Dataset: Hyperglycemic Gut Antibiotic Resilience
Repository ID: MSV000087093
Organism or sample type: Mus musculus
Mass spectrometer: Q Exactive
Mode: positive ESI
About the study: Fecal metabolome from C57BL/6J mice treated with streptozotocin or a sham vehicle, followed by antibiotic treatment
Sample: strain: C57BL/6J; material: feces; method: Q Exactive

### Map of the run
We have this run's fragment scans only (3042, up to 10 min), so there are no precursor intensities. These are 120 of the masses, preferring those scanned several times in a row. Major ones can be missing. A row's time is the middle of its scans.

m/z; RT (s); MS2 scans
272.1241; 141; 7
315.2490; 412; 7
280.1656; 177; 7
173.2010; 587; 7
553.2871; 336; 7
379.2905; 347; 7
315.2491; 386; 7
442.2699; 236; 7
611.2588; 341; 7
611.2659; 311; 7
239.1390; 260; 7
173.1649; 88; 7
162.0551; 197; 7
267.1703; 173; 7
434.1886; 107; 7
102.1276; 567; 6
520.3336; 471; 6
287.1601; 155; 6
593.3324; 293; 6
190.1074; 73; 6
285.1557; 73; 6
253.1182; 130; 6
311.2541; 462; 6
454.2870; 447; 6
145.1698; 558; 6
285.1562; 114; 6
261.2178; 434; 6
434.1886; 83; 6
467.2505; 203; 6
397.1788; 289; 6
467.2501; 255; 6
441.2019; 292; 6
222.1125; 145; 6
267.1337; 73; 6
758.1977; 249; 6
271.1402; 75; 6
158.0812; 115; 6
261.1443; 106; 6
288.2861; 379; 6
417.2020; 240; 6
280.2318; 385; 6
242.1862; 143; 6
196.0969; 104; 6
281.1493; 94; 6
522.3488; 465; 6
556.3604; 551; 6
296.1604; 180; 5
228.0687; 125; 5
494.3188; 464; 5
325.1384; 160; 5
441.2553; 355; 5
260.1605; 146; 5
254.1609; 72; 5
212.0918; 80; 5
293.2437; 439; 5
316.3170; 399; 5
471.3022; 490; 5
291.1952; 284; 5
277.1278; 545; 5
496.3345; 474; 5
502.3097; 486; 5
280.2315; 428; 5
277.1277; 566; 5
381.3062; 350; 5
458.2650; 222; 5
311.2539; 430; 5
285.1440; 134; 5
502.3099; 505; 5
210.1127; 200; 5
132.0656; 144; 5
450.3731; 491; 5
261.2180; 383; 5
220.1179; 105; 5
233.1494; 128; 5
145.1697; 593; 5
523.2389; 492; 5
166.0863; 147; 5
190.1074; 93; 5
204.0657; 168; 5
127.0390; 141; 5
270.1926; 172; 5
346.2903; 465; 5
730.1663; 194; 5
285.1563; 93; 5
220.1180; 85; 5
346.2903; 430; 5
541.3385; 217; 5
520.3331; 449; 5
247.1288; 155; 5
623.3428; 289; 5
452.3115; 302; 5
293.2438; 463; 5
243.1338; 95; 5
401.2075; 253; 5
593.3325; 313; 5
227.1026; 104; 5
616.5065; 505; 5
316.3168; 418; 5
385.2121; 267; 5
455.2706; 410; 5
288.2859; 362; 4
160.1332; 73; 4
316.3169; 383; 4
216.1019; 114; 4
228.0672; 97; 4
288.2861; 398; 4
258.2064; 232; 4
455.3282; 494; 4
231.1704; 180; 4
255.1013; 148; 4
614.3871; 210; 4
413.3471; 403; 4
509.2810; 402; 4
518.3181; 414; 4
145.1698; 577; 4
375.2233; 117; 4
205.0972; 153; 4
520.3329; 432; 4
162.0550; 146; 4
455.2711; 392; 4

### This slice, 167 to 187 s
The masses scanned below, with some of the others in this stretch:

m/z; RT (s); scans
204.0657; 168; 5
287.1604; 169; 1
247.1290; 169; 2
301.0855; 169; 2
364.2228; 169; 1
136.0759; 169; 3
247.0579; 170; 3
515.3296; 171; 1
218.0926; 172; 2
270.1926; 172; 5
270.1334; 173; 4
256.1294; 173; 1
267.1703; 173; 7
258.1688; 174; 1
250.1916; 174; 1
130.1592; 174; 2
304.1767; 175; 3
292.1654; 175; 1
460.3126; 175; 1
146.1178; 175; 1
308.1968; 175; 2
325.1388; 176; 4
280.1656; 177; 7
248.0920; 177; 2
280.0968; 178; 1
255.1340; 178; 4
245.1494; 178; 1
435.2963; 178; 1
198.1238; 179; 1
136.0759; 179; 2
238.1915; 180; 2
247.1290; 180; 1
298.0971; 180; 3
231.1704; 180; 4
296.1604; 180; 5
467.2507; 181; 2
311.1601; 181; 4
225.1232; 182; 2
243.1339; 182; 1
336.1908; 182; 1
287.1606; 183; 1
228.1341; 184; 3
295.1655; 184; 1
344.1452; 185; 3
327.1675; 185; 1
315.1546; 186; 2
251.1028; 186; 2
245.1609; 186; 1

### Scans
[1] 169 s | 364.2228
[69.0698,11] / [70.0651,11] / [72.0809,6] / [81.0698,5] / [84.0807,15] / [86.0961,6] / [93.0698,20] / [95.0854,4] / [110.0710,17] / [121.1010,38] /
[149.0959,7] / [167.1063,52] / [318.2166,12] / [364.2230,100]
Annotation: Tentative composition C19H30N3O4+.
Assigned peaks:
69.0698: C5H9+
70.0651: C4H8N+
72.0809: C4H10N+
81.0698: C6H9+
84.0807: C5H10N+
86.0961: C5H12N+
93.0698: C7H9+
95.0854: C7H11+
110.0710: C5H8N3+
121.1010: C9H13+
149.0959: C10H13O+
167.1063: C10H15O2+
318.2166: C18H28N3O2+
364.2230: precursor

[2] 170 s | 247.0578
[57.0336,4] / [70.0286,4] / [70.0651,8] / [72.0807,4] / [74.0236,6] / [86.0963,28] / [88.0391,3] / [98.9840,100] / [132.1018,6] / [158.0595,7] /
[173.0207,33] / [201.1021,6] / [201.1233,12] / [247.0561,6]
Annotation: By mass alone: 86.0963 C5H12N+, 74.0236 C2H4NO2+, 70.0651 C4H8N+. Possible markers: 86.0963 (leucine or isoleucine immonium).

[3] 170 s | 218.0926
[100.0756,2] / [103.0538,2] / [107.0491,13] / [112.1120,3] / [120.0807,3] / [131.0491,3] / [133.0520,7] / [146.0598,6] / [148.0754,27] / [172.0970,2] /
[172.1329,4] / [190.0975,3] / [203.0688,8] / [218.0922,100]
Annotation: Tentatively CN1C(=N)NC(=O)C1=Cc1ccc(O)cc1 (C11H11N3O2, [M+H]+). Likely class: Carboxylic acids and derivatives.
Assigned peaks:
103.0538: C8H7+
107.0491: C7H7O+
120.0807: C8H10N+
131.0491: C9H7O+
133.0520: C8H7NO+•
146.0598: C9H8NO+
148.0754: C9H10NO+
190.0975: C10H12N3O+
203.0688: C10H9N3O2+•
218.0922: precursor
Chance of each structure for C11H11N3O2 [M+H]+:
CN1C(=N)NC(=O)C1=Cc1ccc(O)cc1, p=0.63
something else, p=0.37

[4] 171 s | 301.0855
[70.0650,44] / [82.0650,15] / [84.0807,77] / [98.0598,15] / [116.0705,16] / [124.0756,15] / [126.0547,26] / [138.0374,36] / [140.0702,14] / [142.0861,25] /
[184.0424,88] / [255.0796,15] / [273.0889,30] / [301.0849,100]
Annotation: Formula candidates: C12H17N2O5S+ 0.80. If right, neutral C12H16N2O5S, [M+H]+. Assuming C12H17N2O5S+: peaks explained: 273.0889 C11H17N2O4S+, 255.0796 C11H15N2O3S+, 184.0424 C8H10NO2S+, 142.0861 C7H12NO2+, 140.0702 C7H10NO2+, 138.0374 C7H8NS+, 126.0547 C6H8NO2+, 124.0756 C7H10NO+, 116.0705 C5H10NO2+, 98.0598 C5H8NO+, 84.0807 C5H10N+, 82.0650 C5H8N+, 70.0650 C4H8N+. Precursor loses CH2O2 to 255.0796.

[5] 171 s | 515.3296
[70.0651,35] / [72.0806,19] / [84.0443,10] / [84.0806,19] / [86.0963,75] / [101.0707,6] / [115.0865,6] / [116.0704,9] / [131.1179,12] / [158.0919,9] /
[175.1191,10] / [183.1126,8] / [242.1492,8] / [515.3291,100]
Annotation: Tentative composition C22H43N8O6+.
Assigned peaks:
70.0651: C4H8N+
72.0806: C4H10N+
84.0443: C4H6NO+
84.0806: C5H10N+
86.0963: C5H12N+
101.0707: C4H9N2O+
115.0865: C5H11N2O+
116.0704: C5H10NO2+
131.1179: C6H15N2O+
158.0919: C6H12N3O2+
175.1191: C6H15N4O2+
183.1126: C9H15N2O2+
242.1492: C11H20N3O3+
515.3291: precursor

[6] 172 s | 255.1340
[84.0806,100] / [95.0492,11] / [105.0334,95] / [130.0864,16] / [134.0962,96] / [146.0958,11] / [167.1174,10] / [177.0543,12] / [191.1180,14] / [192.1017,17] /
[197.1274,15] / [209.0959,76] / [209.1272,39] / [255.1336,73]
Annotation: Ion formula C12H19N2O4+; adduct and structure open. Likely class: Carboxylic acids and derivatives.
Assigned peaks:
84.0806: C5H10N+
95.0492: C6H7O+
105.0334: C7H5O+
130.0864: C6H12NO2+
134.0962: C9H12N+
146.0958: C10H12N+
167.1174: C9H15N2O+
177.0543: C10H9O3+
191.1180: C11H15N2O+
192.1017: C11H14NO2+
197.1274: C10H17N2O2+
209.1272: C11H17N2O2+
255.1336: precursor

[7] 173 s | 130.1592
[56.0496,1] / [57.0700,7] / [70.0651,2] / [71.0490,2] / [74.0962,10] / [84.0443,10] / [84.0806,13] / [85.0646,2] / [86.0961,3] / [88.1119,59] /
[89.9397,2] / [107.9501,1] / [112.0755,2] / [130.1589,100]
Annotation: Ion formula C8H20N+; adduct and structure open. Likely class: Organonitrogen compounds.
Assigned peaks:
57.0700: C4H9+
74.0962: C4H12N+
86.0961: C5H12N+
88.1119: C5H14N+
130.1589: precursor

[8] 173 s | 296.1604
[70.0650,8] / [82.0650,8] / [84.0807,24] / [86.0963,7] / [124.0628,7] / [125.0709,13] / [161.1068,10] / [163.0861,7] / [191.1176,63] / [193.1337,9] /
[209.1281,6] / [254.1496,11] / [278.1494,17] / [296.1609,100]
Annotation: Ion C14H22N3O4+, likely [M+H]+ of C14H21N3O4; structure open.
Assigned peaks:
70.0650: C4H8N+
82.0650: C5H8N+
84.0807: C5H10N+
86.0963: C5H12N+
124.0628: C6H8N2O+•
125.0709: C6H9N2O+
161.1068: C10H13N2+
163.0861: C9H11N2O+
191.1176: C11H15N2O+
193.1337: C11H17N2O+
209.1281: C11H17N2O2+
254.1496: C12H20N3O3+
278.1494: C14H20N3O3+
296.1609: precursor

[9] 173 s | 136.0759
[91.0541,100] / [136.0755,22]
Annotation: Ion formula C8H10NO+; adduct and structure open. Likely class: Benzene and substituted derivatives.
Assigned peaks:
91.0541: C7H7+
136.0755: precursor

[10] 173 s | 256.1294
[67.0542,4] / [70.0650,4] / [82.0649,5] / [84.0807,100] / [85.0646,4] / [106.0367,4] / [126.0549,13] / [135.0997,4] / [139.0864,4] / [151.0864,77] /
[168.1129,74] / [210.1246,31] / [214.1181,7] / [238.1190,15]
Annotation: Ion C11H18N3O4+, likely [M+H]+ of C11H17N3O4; structure open. Likely class: Carboxylic acids and derivatives. A better scan would help confirm this.
Assigned peaks:
70.0650: C4H8N+
82.0649: C5H8N+
84.0807: C5H10N+
85.0646: C5H9O+
126.0549: C6H8NO2+
151.0864: C8H11N2O+
168.1129: C8H14N3O+
214.1181: C9H16N3O3+
238.1190: C11H16N3O3+
Chance of each structure for C11H17N3O4 [M+H]+:
CC(=O)NC(CCCCNC(=O)CC#N)C(=O)O (in silico), p=0.10
something else, p=0.90

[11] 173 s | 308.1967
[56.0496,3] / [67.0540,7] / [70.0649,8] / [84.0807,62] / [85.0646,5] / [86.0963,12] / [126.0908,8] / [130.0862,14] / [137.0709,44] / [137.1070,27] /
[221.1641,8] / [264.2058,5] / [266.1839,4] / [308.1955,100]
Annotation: Ion formula C16H26N3O3+; adduct and structure open.
Assigned peaks:
56.0496: C3H6N+
67.0540: C5H7+
70.0649: C4H8N+
84.0807: C5H10N+
85.0646: C5H9O+
86.0963: C5H12N+
126.0908: C7H12NO+
130.0862: C6H12NO2+
137.0709: C7H9N2O+
137.1070: C8H13N2+
221.1641: C13H21N2O+
264.2058: C15H26N3O+
308.1955: precursor
Chance of each structure for C16H25N3O3 [M+H]+:
CC(=O)NC(CCCCn1c(C)nc2c1CCCC2)C(=O)O (in silico), p=0.09
CC(=O)NC(CCCCn1ccnc1C1CCCC1)C(=O)O (in silico), p=0.04
something else, p=0.87

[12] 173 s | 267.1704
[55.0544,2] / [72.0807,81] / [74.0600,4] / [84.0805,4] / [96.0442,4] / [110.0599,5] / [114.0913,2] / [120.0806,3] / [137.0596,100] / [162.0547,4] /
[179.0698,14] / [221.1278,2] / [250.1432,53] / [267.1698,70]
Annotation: Ion formula C14H23N2O3+; adduct and structure open. Likely class: Phenols.
Assigned peaks:
72.0807: C4H10N+
74.0600: C3H8NO+
110.0599: C6H8NO+
137.0596: C8H9O2+
179.0698: C10H11O3+
250.1432: C14H20NO3+
267.1698: precursor

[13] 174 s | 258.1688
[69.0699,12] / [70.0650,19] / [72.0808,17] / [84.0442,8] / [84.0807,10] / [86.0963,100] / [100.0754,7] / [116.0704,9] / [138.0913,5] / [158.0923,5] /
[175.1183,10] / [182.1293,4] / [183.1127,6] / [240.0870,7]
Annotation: Formula candidates: C13H24NO4+ 0.11. By mass alone: 138.0913 C8H12NO+, 116.0704 C5H10NO2+, 86.0963 C5H12N+, 84.0807 C5H10N+, 84.0442 C4H6NO+, 72.0808 C4H10N+, 70.0650 C4H8N+, 69.0699 C5H9+. Possible markers: 86.0963 (leucine or isoleucine immonium), 70.0650 (proline immonium).

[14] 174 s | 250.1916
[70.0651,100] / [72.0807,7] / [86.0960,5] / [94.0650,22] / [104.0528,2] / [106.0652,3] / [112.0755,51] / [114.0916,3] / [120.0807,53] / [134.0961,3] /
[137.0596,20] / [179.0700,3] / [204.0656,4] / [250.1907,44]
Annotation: Ion C14H24N3O+, likely [M+H]+ of C14H23N3O; structure open.
Assigned peaks:
70.0651: C4H8N+
72.0807: C4H10N+
86.0960: C5H12N+
94.0650: C6H8N+
112.0755: C6H10NO+
120.0807: C8H10N+
250.1907: precursor

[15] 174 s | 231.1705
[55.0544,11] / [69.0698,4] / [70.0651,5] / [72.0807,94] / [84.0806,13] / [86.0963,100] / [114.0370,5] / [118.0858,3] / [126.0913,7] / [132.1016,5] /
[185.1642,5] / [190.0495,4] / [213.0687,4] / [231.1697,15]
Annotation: [M+H]+ of C11H22N2O3. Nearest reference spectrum ValylIsoleucine, CCC(C)C(NC(=O)C(N)C(C)C)C(=O)O; the fit is partial, so an isomer is as likely. Alternative with the same formula: Leucylvaline (CC(C)CC(N)C(=O)NC(C(=O)O)C(C)C).
Assigned peaks:
55.0544: C4H7+
70.0651: C4H8N+
72.0807: C4H10N+
84.0806: C5H10N+
86.0963: C5H12N+
132.1016: C6H14NO2+
185.1642: C10H21N2O+
231.1697: precursor

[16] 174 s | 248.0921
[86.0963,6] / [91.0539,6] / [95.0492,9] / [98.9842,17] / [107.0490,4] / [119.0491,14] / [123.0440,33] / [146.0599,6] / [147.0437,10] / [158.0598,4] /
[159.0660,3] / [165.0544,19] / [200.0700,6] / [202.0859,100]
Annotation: Ion C13H14NO4+, likely [M+H]+ of C13H13NO4; structure open. Likely class: Carboxylic acids and derivatives.
Assigned peaks:
91.0539: C7H7+
95.0492: C6H7O+
107.0490: C7H7O+
119.0491: C8H7O+
123.0440: C7H7O2+
146.0599: C9H8NO+
147.0437: C9H7O2+
158.0598: C10H8NO+
165.0544: C9H9O3+
200.0700: C12H10NO2+
202.0859: C12H12NO2+

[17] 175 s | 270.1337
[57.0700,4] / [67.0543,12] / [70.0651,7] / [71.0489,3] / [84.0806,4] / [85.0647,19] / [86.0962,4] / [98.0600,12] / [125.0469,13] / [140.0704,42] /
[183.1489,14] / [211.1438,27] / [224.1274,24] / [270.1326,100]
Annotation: Tentative composition C13H20NO5+. A better scan would help confirm this.
Assigned peaks:
57.0700: C4H9+
67.0543: C5H7+
70.0651: C4H8N+
71.0489: C4H7O+
84.0806: C5H10N+
85.0647: C5H9O+
86.0962: C5H12N+
98.0600: C5H8NO+
125.0469: C6H7NO2+•
140.0704: C7H10NO2+
224.1274: C12H18NO3+
270.1326: precursor

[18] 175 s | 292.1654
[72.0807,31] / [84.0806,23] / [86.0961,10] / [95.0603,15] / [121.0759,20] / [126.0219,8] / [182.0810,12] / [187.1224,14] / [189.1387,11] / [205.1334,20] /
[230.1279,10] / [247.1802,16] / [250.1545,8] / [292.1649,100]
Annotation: Formula candidates: C15H22N3O3+ 0.44. Precursor loses C2H2O to 250.1545. By mass alone: 121.0759 C7H9N2+, 95.0603 C5H7N2+, 86.0961 C5H12N+, 84.0806 C5H10N+, 72.0807 C4H10N+. Possible markers: 86.0961 (leucine or isoleucine immonium), 84.0806 (lysine or pipecolate immonium).

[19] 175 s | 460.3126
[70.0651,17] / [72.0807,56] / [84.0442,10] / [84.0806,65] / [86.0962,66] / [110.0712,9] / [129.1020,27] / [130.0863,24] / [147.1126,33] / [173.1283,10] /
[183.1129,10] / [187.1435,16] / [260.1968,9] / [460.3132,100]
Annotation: Ion C21H42N5O6+, likely [M+H]+ of C21H41N5O6; structure open. Likely class: Polypeptides.
Assigned peaks:
70.0651: C4H8N+
72.0807: C4H10N+
84.0442: C4H6NO+
84.0806: C5H10N+
86.0962: C5H12N+
110.0712: C5H8N3+
129.1020: C6H13N2O+
130.0863: C6H12NO2+
147.1126: C6H15N2O2+
173.1283: C8H17N2O2+
183.1129: C9H15N2O2+
187.1435: C9H19N2O2+
260.1968: C12H26N3O3+
460.3132: precursor

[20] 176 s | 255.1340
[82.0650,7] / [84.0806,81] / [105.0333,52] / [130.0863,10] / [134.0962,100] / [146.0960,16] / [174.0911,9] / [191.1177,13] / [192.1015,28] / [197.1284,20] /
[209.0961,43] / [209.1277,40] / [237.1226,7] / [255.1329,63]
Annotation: Ion formula C12H19N2O4+; adduct and structure open. May be an in-source fragment.
Assigned peaks:
82.0650: C5H8N+
84.0806: C5H10N+
105.0333: C7H5O+
130.0863: C6H12NO2+
134.0962: C9H12N+
146.0960: C10H12N+
174.0911: C11H12NO+
191.1177: C11H15N2O+
192.1015: C11H14NO2+
197.1284: C10H17N2O2+
209.1277: C11H17N2O2+
237.1226: C12H17N2O3+
255.1329: precursor

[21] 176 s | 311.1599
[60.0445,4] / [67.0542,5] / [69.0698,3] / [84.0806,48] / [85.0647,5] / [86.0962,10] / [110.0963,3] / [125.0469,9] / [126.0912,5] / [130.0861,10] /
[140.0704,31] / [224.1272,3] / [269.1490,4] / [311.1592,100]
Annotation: Ion C15H23N2O5+, likely [M+H]+ of C15H22N2O5; structure open. Likely class: Carboxylic acids and derivatives.
Assigned peaks:
60.0445: C2H6NO+
67.0542: C5H7+
69.0698: C5H9+
84.0806: C5H10N+
85.0647: C5H9O+
86.0962: C5H12N+
110.0963: C7H12N+
125.0469: C6H7NO2+•
126.0912: C7H12NO+
130.0861: C6H12NO2+
140.0704: C7H10NO2+
224.1272: C12H18NO3+
269.1490: C13H21N2O4+
311.1592: precursor
Chance of each structure for C15H22N2O5 [M+H]+:
COc1cn(CCCCC(NC(C)=O)C(=O)O)c(C)cc1=O (in silico), p=0.07
CCc1c(O)c(=O)ccn1CCCCC(NC(C)=O)C(=O)O (in silico), p=0.03
something else, p=0.90

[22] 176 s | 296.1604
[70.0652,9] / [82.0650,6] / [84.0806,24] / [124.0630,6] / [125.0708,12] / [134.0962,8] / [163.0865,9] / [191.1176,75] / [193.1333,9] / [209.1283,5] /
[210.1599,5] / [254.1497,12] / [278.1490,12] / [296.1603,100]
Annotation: Ion C14H22N3O4+, likely [M+H]+ of C14H21N3O4; structure open. Likely class: Carboxylic acids and derivatives.
Assigned peaks:
70.0652: C4H8N+
82.0650: C5H8N+
84.0806: C5H10N+
125.0708: C6H9N2O+
134.0962: C9H12N+
163.0865: C9H11N2O+
191.1176: C11H15N2O+
193.1333: C11H17N2O+
209.1283: C11H17N2O2+
210.1599: C11H20N3O+
254.1497: C12H20N3O3+
278.1490: C14H20N3O3+
296.1603: precursor

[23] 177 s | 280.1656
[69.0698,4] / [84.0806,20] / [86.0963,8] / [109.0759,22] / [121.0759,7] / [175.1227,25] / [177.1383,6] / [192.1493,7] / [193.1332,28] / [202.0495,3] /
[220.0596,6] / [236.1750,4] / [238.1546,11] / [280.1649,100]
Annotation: Best formula C14H21N3O3 as [M+H]+; not identified further.
Assigned peaks:
69.0698: C5H9+
84.0806: C5H10N+
86.0963: C5H12N+
109.0759: C6H9N2+
121.0759: C7H9N2+
175.1227: C11H15N2+
177.1383: C11H17N2+
192.1493: C11H18N3+
193.1332: C11H17N2O+
236.1750: C13H22N3O+
238.1546: C12H20N3O2+
280.1649: precursor

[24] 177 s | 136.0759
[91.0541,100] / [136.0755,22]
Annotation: Ion formula C8H10NO+; adduct and structure open. Likely class: Benzene and substituted derivatives.
Assigned peaks:
91.0541: C7H7+
136.0755: precursor

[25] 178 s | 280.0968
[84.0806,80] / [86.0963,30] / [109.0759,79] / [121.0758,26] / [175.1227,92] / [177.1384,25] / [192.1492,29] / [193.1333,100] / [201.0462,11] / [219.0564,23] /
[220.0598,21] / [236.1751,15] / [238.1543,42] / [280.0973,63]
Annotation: By mass alone: 121.0758 C7H9N2+, 109.0759 C6H9N2+, 86.0963 C5H12N+, 84.0806 C5H10N+. Possible markers: 86.0963 (leucine or isoleucine immonium), 84.0806 (lysine or pipecolate immonium).

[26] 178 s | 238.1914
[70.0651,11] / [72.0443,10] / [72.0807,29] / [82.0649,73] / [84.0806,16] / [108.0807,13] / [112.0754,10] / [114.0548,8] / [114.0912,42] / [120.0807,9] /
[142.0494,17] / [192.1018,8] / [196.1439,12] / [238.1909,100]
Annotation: Tentative composition C13H24N3O+.
Assigned peaks:
70.0651: C4H8N+
72.0443: C3H6NO+
72.0807: C4H10N+
82.0649: C5H8N+
84.0806: C5H10N+
108.0807: C7H10N+
112.0754: C6H10NO+
114.0912: C6H12NO+
120.0807: C8H10N+
196.1439: C10H18N3O+
238.1909: precursor
Chance of each structure for C13H23N3O [M+H]+:
CC(=O)NCCCCNCCCn1cccc1 (in silico), p=0.13
something else, p=0.87

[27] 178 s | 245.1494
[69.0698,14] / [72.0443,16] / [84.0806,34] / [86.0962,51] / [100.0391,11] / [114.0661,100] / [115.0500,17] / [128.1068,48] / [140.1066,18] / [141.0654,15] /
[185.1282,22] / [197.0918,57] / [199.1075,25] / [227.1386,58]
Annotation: Ion C11H21N2O4+, likely [M+H]+ of C11H20N2O4; structure open.
Assigned peaks:
69.0698: C5H9+
72.0443: C3H6NO+
84.0806: C5H10N+
86.0962: C5H12N+
100.0391: C4H6NO2+
115.0500: C4H7N2O2+
128.1068: C7H14NO+
140.1066: C8H14NO+
141.0654: C6H9N2O2+
185.1282: C9H17N2O2+
197.0918: C9H13N2O3+
199.1075: C9H15N2O3+
227.1386: C11H19N2O3+
Chance of each structure for C11H20N2O4 [M+H]+:
CC(=O)NCCCCCNC(=O)CCC(=O)O (in silico), p=0.22
something else, p=0.78

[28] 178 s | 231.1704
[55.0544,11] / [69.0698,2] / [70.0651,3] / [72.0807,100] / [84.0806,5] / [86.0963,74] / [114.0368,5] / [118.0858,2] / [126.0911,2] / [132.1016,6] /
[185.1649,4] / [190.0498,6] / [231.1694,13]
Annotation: C11H22N2O3, seen as [M+H]+. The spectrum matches ValylIsoleucine, CCC(C)C(NC(=O)C(N)C(C)C)C(=O)O (MSI level 2). Stereochemistry is not determined. Compound class: Organic acids and derivatives > Carboxylic acids and derivatives.
Assigned peaks:
55.0544: C4H7+
70.0651: C4H8N+
72.0807: C4H10N+
84.0806: C5H10N+
86.0963: C5H12N+
132.1016: C6H14NO2+
185.1649: C10H21N2O+
231.1694: precursor

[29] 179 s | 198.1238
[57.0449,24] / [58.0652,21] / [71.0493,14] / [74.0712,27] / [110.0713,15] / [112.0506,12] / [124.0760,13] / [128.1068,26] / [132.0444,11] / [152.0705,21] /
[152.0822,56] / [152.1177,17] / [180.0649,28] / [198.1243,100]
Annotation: Ion C9H16N3O2+, likely [M+H]+ of C9H15N3O2; structure open.
Assigned peaks:
57.0449: C2H5N2+
58.0652: C3H8N+
71.0493: C4H7O+
110.0713: C5H8N3+
112.0506: C4H6N3O+
124.0760: C7H10NO+
128.1068: C7H14NO+
152.0705: C8H10NO2+
152.0822: C7H10N3O+
152.1177: C8H14N3+
198.1243: precursor

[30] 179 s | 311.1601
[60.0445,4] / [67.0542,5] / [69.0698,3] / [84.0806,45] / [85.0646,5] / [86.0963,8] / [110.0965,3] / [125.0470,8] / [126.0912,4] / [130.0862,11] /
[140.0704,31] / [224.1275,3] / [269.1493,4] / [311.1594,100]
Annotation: Ion C15H23N2O5+, likely [M+H]+ of C15H22N2O5; structure open. Likely class: Carboxylic acids and derivatives.
Assigned peaks:
60.0445: C2H6NO+
67.0542: C5H7+
69.0698: C5H9+
84.0806: C5H10N+
85.0646: C5H9O+
86.0963: C5H12N+
110.0965: C7H12N+
125.0470: C6H7NO2+•
126.0912: C7H12NO+
130.0862: C6H12NO2+
140.0704: C7H10NO2+
224.1275: C12H18NO3+
269.1493: C13H21N2O4+
311.1594: precursor
Chance of each structure for C15H22N2O5 [M+H]+:
COc1cn(CCCCC(NC(C)=O)C(=O)O)c(C)cc1=O (in silico), p=0.07
CCc1c(O)c(=O)ccn1CCCCC(NC(C)=O)C(=O)O (in silico), p=0.03
something else, p=0.90

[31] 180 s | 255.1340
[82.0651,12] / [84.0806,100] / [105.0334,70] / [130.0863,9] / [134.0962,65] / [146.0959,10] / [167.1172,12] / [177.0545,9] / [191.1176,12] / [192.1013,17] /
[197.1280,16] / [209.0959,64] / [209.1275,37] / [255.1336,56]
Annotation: Ion formula C12H19N2O4+; adduct and structure open. Likely class: Carboxylic acids and derivatives. May be an in-source fragment.
Assigned peaks:
82.0651: C5H8N+
84.0806: C5H10N+
105.0334: C7H5O+
130.0863: C6H12NO2+
134.0962: C9H12N+
146.0959: C10H12N+
167.1172: C9H15N2O+
177.0545: C10H9O3+
191.1176: C11H15N2O+
192.1013: C11H14NO2+
197.1280: C10H17N2O2+
209.1275: C11H17N2O2+
255.1336: precursor

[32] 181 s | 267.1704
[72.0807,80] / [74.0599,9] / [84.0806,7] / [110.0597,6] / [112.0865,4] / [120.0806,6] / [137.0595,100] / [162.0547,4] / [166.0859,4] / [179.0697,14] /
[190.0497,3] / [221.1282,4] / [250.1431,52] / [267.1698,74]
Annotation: Ion formula C14H23N2O3+; adduct and structure open. Likely class: Phenols.
Assigned peaks:
72.0807: C4H10N+
74.0599: C3H8NO+
84.0806: C5H10N+
110.0597: C6H8NO+
120.0806: C8H10N+
137.0595: C8H9O2+
179.0697: C10H11O3+
250.1431: C14H20NO3+
267.1698: precursor

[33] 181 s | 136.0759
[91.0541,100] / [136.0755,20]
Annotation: Ion formula C8H10NO+; adduct and structure open.
Assigned peaks:
91.0541: C7H7+
136.0755: precursor

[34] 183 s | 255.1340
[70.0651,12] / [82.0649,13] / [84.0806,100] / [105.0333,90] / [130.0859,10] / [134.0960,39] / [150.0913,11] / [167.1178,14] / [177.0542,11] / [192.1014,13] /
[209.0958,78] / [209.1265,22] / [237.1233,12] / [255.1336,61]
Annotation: Ion formula C12H19N2O4+; adduct and structure open. May be an in-source fragment.
Assigned peaks:
70.0651: C4H8N+
82.0649: C5H8N+
84.0806: C5H10N+
105.0333: C7H5O+
130.0859: C6H12NO2+
134.0960: C9H12N+
150.0913: C9H12NO+
167.1178: C9H15N2O+
177.0542: C10H9O3+
192.1014: C11H14NO2+
237.1233: C12H17N2O3+
255.1336: precursor

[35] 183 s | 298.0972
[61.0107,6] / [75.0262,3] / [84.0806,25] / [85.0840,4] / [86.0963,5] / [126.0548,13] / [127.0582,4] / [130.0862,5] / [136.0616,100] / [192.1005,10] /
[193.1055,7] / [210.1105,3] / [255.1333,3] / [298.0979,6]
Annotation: Tentative: 5'-methylthioadenosine (C11H15N5O3S, [M+H]+), CSCC1OC(n2cnc3c(N)ncnc32)C(O)C1O, or a close isomer.
Assigned peaks:
61.0107: C2H5S+
75.0262: C3H7S+
136.0616: C5H6N5+
298.0979: precursor

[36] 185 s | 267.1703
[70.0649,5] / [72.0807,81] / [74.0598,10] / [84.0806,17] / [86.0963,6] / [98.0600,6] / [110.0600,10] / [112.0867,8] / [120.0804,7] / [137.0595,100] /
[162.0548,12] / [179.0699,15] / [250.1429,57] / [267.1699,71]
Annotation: Ion formula C14H23N2O3+; adduct and structure open.
Assigned peaks:
70.0649: C4H8N+
72.0807: C4H10N+
74.0598: C3H8NO+
84.0806: C5H10N+
86.0963: C5H12N+
98.0600: C5H8NO+
110.0600: C6H8NO+
120.0804: C8H10N+
137.0595: C8H9O2+
179.0699: C10H11O3+
250.1429: C14H20NO3+
267.1699: precursor

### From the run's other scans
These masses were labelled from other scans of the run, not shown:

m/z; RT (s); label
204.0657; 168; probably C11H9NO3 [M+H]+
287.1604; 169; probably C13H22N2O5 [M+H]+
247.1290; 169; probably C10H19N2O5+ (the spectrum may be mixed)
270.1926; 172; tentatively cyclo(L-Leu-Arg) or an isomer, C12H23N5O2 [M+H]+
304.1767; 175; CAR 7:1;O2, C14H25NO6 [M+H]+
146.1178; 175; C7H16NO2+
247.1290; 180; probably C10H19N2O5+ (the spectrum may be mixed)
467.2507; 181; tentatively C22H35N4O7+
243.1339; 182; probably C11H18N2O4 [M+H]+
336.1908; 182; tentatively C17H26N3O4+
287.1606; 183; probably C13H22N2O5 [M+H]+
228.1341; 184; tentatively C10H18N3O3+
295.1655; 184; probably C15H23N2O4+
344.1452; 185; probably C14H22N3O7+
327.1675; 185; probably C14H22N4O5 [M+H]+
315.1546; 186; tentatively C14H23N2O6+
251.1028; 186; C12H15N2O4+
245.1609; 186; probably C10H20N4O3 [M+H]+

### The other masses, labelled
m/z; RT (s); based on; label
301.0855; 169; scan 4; unknown
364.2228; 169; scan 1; tentatively C19H30N3O4+
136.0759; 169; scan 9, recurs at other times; C8H10NO+ (perhaps background, or a peak's tail)
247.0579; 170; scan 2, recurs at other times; unknown (perhaps background, or a peak's tail)
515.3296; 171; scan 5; tentatively C22H43N8O6+
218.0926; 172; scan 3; tentatively CN1C(=N)NC(=O)C1=Cc1ccc(O)cc1, C11H11N3O2 [M+H]+
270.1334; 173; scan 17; tentatively C13H20NO5+
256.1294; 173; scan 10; probably C11H17N3O4 [M+H]+
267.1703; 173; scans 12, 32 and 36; C14H23N2O3+
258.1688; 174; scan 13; unknown
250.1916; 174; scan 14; probably C14H23N3O [M+H]+
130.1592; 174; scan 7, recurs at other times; C8H20N+ (perhaps background, or a peak's tail)
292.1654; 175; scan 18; unknown
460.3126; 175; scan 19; probably C21H41N5O6 [M+H]+
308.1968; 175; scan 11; C16H26N3O3+
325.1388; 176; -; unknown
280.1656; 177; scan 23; probably C14H21N3O3 [M+H]+
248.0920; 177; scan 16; probably C13H13NO4 [M+H]+
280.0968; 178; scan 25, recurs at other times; unknown (perhaps background, or a peak's tail)
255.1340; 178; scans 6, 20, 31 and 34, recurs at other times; C12H19N2O4+ (perhaps background, or a peak's tail)
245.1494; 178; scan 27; probably C11H20N2O4 [M+H]+
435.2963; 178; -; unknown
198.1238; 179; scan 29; probably C9H15N3O2 [M+H]+
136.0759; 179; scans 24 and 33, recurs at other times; C8H10NO+ (perhaps background, or a peak's tail)
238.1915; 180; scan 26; tentatively C13H24N3O+
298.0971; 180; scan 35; tentatively 5'-methylthioadenosine or an isomer, C11H15N5O3S [M+H]+
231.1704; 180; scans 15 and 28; putatively ValylIsoleucine or an isomer, C11H22N2O3 [M+H]+
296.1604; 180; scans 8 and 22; probably C14H21N3O4 [M+H]+
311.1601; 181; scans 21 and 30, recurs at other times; probably C15H22N2O5 [M+H]+ (perhaps background, or a peak's tail)
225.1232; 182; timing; probably [M+H-H2O]+ of the molecule that gives 243.1339 (C11H18N2O4)

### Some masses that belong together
- At 182 s, 2 masses probably come from one molecule, C11H18N2O4: 243.1339 [M+H]+ and 225.1232 [M+H-H2O]+.